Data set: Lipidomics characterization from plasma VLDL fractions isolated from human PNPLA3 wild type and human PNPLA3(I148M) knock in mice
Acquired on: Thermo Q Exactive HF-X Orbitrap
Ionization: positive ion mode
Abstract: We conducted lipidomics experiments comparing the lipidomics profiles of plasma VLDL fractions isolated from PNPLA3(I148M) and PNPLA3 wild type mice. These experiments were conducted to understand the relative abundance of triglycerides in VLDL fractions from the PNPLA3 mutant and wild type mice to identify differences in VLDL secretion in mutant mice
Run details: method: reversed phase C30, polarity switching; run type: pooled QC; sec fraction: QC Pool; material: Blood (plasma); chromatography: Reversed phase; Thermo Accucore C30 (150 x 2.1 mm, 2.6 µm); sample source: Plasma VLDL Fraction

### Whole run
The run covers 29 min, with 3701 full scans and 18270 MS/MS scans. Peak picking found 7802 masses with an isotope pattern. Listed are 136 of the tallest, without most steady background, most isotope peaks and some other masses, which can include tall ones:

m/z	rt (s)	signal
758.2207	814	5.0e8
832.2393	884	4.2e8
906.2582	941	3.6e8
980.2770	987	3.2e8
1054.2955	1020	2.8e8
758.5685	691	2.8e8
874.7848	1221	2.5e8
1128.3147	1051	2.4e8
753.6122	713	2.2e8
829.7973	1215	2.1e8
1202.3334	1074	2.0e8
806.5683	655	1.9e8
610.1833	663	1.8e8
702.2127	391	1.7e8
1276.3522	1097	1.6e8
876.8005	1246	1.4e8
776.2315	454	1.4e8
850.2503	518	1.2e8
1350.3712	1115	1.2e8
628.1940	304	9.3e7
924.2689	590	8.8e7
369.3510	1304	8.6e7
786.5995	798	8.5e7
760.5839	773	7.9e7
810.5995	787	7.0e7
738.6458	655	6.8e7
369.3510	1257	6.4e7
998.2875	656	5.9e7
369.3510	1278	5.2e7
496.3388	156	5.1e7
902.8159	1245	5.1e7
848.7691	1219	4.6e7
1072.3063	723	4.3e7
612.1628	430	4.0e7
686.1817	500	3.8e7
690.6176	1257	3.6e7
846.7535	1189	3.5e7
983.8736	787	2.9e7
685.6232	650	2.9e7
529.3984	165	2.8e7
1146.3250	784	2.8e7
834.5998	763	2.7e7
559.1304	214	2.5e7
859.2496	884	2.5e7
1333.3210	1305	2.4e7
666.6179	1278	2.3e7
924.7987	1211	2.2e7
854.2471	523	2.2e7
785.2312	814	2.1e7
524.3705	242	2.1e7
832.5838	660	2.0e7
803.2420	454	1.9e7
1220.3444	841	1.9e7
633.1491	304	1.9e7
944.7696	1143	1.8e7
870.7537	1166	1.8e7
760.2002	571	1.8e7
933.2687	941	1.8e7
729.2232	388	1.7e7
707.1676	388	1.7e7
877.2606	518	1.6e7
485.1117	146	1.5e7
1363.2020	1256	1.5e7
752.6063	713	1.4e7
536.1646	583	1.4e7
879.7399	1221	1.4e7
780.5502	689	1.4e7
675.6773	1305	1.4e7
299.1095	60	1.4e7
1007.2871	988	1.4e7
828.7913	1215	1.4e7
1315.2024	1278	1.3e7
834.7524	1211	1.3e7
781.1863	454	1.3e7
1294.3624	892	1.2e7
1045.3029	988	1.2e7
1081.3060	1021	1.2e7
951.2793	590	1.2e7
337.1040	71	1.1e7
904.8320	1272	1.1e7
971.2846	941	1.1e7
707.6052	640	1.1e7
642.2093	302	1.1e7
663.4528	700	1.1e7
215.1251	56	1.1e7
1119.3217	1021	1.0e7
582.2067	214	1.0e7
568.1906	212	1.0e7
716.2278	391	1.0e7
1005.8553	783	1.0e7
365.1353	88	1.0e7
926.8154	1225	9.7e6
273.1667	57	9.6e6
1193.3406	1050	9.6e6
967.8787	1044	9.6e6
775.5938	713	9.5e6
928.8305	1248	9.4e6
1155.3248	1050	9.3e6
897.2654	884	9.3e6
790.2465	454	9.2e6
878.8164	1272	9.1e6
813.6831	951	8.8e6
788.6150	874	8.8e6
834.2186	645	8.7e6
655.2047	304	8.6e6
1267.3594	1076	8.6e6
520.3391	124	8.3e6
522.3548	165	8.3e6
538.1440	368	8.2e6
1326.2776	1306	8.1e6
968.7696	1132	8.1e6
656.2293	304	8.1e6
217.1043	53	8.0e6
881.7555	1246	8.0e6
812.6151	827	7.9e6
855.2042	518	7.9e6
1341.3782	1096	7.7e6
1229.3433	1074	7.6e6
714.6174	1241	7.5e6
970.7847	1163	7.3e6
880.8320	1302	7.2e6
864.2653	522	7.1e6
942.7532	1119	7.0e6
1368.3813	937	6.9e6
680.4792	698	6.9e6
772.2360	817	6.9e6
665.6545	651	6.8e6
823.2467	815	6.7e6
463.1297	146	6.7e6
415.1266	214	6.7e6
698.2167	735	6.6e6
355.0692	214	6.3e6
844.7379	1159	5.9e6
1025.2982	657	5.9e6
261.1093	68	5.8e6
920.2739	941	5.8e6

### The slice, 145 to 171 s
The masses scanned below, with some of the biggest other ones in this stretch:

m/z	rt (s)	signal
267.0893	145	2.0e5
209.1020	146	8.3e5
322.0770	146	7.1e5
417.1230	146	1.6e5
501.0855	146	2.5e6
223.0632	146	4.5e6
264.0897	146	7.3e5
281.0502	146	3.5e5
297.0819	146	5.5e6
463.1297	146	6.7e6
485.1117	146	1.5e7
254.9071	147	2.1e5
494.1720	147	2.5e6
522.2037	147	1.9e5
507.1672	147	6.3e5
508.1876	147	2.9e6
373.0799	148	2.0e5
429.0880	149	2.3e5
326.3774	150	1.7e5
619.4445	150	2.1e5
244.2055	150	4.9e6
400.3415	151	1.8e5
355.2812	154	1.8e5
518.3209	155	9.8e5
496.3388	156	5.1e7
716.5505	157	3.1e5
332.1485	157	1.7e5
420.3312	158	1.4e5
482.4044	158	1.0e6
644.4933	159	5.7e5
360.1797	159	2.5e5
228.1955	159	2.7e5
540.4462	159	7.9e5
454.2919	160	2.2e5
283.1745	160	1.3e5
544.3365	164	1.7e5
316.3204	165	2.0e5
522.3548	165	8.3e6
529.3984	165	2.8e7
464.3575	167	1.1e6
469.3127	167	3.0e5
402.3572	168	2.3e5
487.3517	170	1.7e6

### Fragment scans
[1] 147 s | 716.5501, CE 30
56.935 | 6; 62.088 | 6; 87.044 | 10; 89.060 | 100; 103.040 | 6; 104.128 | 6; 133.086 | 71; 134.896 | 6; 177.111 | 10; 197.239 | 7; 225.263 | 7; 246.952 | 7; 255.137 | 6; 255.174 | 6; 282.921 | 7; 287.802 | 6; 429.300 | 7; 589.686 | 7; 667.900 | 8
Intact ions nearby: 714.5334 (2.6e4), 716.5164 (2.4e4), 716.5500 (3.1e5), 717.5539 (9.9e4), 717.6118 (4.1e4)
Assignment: C36H78NO12+; most likely C36H74O12 as [M+NH4]+. No structure assigned. Class: Organooxygen compounds. A better scan would help confirm this.
Chance of each structure for C36H74O12 [M+NH4]+: CCCCCCCCCCCCCCOCCOCCOCCOCCOCCOCCOCCOCCOCCOCCOCCO (0.33); not listed (0.67)
Peak assignments: 255.174 C18H23O+; 177.111 C8H17O4+; 133.086 C6H13O3+; 89.060 C4H9O2+; 87.044 C4H7O2+

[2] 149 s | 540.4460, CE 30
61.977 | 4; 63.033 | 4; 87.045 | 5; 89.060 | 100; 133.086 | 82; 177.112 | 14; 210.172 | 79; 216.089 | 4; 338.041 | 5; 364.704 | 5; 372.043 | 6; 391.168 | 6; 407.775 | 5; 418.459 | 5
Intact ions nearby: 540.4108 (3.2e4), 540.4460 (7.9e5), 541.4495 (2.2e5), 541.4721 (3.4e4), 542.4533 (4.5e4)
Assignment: Tentatively CCCCCCCCCCCCCCOCCOCCOCCOCCOCCOCCOCCO or a related isomer (C28H58O8, [M+NH4]+). Class: Organooxygen compounds. A better scan would help confirm this.
Peak assignments: 87.045 C4H7O2+

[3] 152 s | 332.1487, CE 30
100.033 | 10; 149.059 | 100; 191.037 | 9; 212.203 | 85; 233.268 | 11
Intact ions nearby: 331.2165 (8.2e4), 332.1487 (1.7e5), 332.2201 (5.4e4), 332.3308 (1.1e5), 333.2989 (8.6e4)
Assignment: Ion formula C18H22NO5+; adduct and structure open.
Peak assignments: 149.059 C9H9O2+ (loss of C9H13NO3)

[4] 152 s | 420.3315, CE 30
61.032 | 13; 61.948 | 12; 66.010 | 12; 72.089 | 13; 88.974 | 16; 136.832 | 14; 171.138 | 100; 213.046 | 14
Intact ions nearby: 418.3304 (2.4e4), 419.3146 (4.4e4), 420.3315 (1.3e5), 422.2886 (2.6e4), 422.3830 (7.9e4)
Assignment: Tentative composition C22H46NO6+.
Chance of each structure for C22H42O6 [M+NH4]+: Triethylene glycol bis(2-ethylhexanoate), CCCCC(CC)C(=O)OCCOCCOCCOC(=O)C(CC)CCCC (0.15); not listed (0.85)
Peak assignments: 171.138 C10H19O2+; 66.010 C4H2O+•

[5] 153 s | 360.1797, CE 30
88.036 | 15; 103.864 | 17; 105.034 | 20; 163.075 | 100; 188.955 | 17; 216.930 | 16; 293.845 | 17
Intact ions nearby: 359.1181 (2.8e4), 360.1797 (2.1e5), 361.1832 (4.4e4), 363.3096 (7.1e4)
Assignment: Tentative composition C20H26NO5+.
Chance of each structure for C20H22O5 [M+NH4]+: Di(propylene glycol) dibenzoate, CC(COCC(C)OC(=O)c1ccccc1)OC(=O)c1ccccc1 (0.32); not listed (0.68)
Peak assignments: 163.075 C10H11O2+ (loss of C10H15NO3); 105.034 C7H5O+

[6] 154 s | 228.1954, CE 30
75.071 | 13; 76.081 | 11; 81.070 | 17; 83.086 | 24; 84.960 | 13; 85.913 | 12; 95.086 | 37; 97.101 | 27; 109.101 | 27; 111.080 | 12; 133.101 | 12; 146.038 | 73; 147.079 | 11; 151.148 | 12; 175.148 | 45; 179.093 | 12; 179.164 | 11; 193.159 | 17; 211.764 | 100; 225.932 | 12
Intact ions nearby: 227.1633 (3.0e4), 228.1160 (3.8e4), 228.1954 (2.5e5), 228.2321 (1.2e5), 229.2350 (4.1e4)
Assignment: Tentative composition C13H26NO2+.

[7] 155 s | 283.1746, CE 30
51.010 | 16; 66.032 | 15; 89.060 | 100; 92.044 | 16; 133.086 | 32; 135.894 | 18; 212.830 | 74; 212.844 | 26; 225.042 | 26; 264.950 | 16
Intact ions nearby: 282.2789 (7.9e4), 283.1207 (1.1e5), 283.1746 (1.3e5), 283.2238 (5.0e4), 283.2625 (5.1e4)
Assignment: Ion formula C12H27O7+; adduct and structure open. Possibly formed in the source. Much of the strong signal is not assigned to this ion. The spectrum may be mixed.

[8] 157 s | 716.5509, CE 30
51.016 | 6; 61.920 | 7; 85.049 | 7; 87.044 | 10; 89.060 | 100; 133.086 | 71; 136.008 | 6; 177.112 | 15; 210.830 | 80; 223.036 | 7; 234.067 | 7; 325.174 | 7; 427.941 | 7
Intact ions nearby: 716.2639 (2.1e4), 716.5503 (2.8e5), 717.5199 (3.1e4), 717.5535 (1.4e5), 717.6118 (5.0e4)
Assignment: Tentatively CCCCCCCCCCCCCCOCCOCCOCCOCCOCCOCCOCCOCCOCCOCCOCCO or a related isomer (C36H74O12, [M+NH4]+). Class: Organooxygen compounds.
Chance of each structure for C36H74O12 [M+NH4]+: CCCCCCCCCCCCCCOCCOCCOCCOCCOCCOCCOCCOCCOCCOCCOCCO (0.34); not listed (0.66)
Peak assignments: 177.112 C8H17O4+; 133.086 C6H13O3+; 89.060 C4H9O2+; 87.044 C4H7O2+

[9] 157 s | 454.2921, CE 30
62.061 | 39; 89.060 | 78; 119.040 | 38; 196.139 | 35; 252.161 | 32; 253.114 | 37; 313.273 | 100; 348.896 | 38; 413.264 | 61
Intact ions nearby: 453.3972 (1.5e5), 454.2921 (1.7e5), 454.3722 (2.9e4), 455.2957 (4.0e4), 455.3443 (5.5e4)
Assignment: Tentative composition C21H45NO7P+.

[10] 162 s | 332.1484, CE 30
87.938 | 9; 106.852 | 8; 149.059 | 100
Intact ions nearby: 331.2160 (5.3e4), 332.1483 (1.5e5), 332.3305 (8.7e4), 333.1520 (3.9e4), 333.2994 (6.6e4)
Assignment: Tentative composition C18H22NO5+.
Peak assignments: 149.059 C9H9O2+ (loss of C9H13NO3)

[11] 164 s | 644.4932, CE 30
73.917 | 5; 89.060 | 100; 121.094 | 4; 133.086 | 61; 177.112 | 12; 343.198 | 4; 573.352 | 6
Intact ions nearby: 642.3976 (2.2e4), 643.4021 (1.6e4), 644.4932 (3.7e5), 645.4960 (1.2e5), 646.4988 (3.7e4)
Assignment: C32H70NO11+; most likely C32H66O11 as [M+NH4]+. No structure assigned. Class: Organooxygen compounds.
Chance of each structure for C32H66O11 [M+NH4]+: CCCCCCCCCCCCOCCOCCOCCOCCOCCOCCOCCOCCOCCOCCO (0.20); CC(C)CC(C)CC(CC(C)C)OCCOCCOCCOCCOCCOCCOCCOCCOCCOCCO (0.06); CCCCCCCCCCC(C)OCCOCCOCCOCCOCCOCCOCCOCCOCCOCCO (in silico) (0.04); not listed (0.70)
Peak assignments: 177.112 C8H17O4+; 133.086 C6H13O3+; 89.060 C4H9O2+

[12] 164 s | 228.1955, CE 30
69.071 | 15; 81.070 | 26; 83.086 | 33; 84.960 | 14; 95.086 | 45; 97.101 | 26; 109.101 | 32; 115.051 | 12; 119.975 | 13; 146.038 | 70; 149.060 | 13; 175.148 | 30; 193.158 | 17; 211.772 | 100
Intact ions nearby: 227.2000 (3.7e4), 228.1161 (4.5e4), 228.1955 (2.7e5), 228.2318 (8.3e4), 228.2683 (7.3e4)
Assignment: Ion formula C13H26NO2+; adduct and structure open. The spectrum may be mixed.
Peak assignments: 193.158 C13H21O+ (loss of H2O + NH3); 175.148 C13H19+ (loss of 2 H2O + NH3); 109.101 C8H13+ (loss of C5H13NO2); 97.101 C7H13+ (loss of C6H13NO2); 95.086 C7H11+ (loss of C6H15NO2); 83.086 C6H11+ (loss of C7H15NO2); 81.070 C6H9+ (loss of C7H17NO2); 69.071 C5H9+ (loss of C8H17NO2)

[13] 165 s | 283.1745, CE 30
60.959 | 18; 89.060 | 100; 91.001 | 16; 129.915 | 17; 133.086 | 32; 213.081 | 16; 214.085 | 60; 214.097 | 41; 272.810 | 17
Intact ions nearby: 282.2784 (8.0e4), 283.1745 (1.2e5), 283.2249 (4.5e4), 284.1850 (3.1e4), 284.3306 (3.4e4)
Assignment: Ion formula C12H27O7+; adduct and structure open. Possibly formed in the source.

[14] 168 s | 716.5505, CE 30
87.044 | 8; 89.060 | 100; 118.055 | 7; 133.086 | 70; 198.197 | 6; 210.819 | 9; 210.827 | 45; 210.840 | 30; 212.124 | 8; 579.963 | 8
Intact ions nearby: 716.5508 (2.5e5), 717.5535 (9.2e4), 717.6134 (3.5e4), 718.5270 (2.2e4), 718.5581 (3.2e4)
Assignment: C36H78NO12+; most likely C36H74O12 as [M+NH4]+. No structure assigned.
Chance of each structure for C36H74O12 [M+NH4]+: CCCCCCCCCCCCCCOCCOCCOCCOCCOCCOCCOCCOCCOCCOCCOCCO (0.08); CCCCCCCOCCOCCOCCOCCOCCOCCOCCOCCOCCOCCOCCOCCCCCCC (0.04); CCCCCCCCOCCOCCOCCOCCOCCOCCOCCOCCOCCOCCOCCOCCCCCC (0.03); not listed (0.85)
Peak assignments: 133.086 C6H13O3+; 89.060 C4H9O2+; 87.044 C4H7O2+

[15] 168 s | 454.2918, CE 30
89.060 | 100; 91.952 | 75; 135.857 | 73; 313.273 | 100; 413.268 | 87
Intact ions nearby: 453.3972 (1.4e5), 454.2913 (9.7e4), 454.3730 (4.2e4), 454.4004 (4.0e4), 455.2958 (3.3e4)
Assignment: Tentative composition C21H45NO7P+. Class: Glycerophospholipids.
Peak assignments: 413.268 C19H42O7P+ (loss of C2H3N); 313.273 C19H37O3+ (loss of C2H8NO4P); 89.060 C4H9O2+

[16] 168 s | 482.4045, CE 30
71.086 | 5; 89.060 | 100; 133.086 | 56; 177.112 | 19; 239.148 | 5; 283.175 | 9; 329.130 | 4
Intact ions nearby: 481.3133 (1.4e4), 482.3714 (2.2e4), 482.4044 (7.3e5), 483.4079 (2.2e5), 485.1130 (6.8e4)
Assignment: C25H56NO7+; most likely C25H52O7 as [M+NH4]+. No structure assigned. Class: Organooxygen compounds.
Chance of each structure for C25H52O7 [M+NH4]+: CCCCCCCCCCCCCOCCOCCOCCOCCOCCOCCO (0.27); CCCCCCCCCCCC(C)OCCOCCOCCOCCOCCOCCO (in silico) (0.08); not listed (0.65)
Peak assignments: 283.175 C12H27O7+ (loss of C13H29N); 71.086 C5H11+

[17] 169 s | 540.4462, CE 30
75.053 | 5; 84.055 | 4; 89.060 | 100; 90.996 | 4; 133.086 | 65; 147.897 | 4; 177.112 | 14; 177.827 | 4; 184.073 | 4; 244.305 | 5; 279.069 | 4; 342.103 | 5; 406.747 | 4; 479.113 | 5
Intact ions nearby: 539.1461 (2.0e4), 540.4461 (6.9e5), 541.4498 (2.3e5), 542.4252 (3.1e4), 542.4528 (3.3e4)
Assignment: Tentatively CCCCCCCCCCCCCCOCCOCCOCCOCCOCCOCCOCCO or a related isomer (C28H58O8, [M+NH4]+). Class: Organooxygen compounds.
Chance of each structure for C28H58O8 [M+NH4]+: CCCCCCCCCCCCCCOCCOCCOCCOCCOCCOCCOCCO (0.35); not listed (0.65)

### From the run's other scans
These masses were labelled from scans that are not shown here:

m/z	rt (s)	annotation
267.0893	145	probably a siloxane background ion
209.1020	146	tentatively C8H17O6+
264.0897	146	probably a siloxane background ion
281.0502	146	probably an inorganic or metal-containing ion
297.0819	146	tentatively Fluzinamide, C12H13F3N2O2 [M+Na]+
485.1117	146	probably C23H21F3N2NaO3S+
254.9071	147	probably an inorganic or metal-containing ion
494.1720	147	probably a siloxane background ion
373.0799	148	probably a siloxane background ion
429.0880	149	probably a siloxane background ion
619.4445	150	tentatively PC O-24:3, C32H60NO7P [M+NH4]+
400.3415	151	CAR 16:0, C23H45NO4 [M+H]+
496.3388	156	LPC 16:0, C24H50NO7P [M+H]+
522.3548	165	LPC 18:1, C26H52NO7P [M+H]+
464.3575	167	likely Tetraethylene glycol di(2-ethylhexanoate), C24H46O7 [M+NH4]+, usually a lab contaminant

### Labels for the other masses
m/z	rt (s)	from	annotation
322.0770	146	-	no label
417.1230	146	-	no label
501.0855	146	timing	probably [M+K]+ of the molecule that gives 485.1117 (C23H21F3N2O3S)
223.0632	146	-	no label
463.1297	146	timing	probably [M+H]+ of the molecule that gives 485.1117 (C23H21F3N2O3S)
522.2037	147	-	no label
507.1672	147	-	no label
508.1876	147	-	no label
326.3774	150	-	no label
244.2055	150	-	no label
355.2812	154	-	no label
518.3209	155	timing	probably [M+Na]+ of the molecule that gives 496.3388 (LPC 16:0)
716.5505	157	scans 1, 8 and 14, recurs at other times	tentatively CCCCCCCCCCCCCCOCCOCCOCCOCCOCCOCCOCCOCCOCCOCCOCCO or an isomer, C36H74O12 [M+NH4]+, usually a lab contaminant (perhaps background, or a peak's tail)
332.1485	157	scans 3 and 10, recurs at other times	C18H22NO5+ (perhaps background, or a peak's tail)
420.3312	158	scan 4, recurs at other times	tentatively C22H46NO6+ (perhaps background, or a peak's tail)
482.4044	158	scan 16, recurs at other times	probably C25H52O7 [M+NH4]+ (perhaps background, or a peak's tail)
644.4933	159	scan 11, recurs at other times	probably C32H66O11 [M+NH4]+ (perhaps background, or a peak's tail)
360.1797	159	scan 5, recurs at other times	tentatively C20H26NO5+ (perhaps background, or a peak's tail)
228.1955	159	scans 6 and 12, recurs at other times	tentatively C13H26NO2+ (perhaps background, or a peak's tail)
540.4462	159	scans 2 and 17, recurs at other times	tentatively CCCCCCCCCCCCCCOCCOCCOCCOCCOCCOCCOCCO or an isomer, C28H58O8 [M+NH4]+, usually a lab contaminant (perhaps background, or a peak's tail)
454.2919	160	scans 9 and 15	tentatively C21H45NO7P+
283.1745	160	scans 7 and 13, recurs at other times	probably C12H27O7+ (the spectrum may be mixed) (perhaps background, or a peak's tail)
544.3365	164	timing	probably [M+Na]+ of the molecule that gives 522.3548 (LPC 18:1)
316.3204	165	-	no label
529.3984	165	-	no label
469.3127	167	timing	probably [M+Na]+ of the molecule that gives 464.3575 (likely Tetraethylene glycol di(2-ethylhexanoate)), usually a lab contaminant
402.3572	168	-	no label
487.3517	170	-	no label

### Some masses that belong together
- At 146 s, 3 masses probably come from one molecule, C23H21F3N2O3S: 485.1117 [M+Na]+, 463.1297 [M+H]+ and 501.0855 [M+K]+.
- At 156 s, 2 masses probably come from one molecule, LPC 16:0 (C24H50NO7P): 496.3388 [M+H]+ and 518.3209 [M+Na]+.
- At 165 s, 2 masses probably come from one molecule, LPC 18:1 (C26H52NO7P): 522.3548 [M+H]+ and 544.3365 [M+Na]+.
- At 167 s, 2 masses probably come from one molecule, likely Tetraethylene glycol di(2-ethylhexanoate) (C24H46O7), usually a lab contaminant: 464.3575 [M+NH4]+ and 469.3127 [M+Na]+.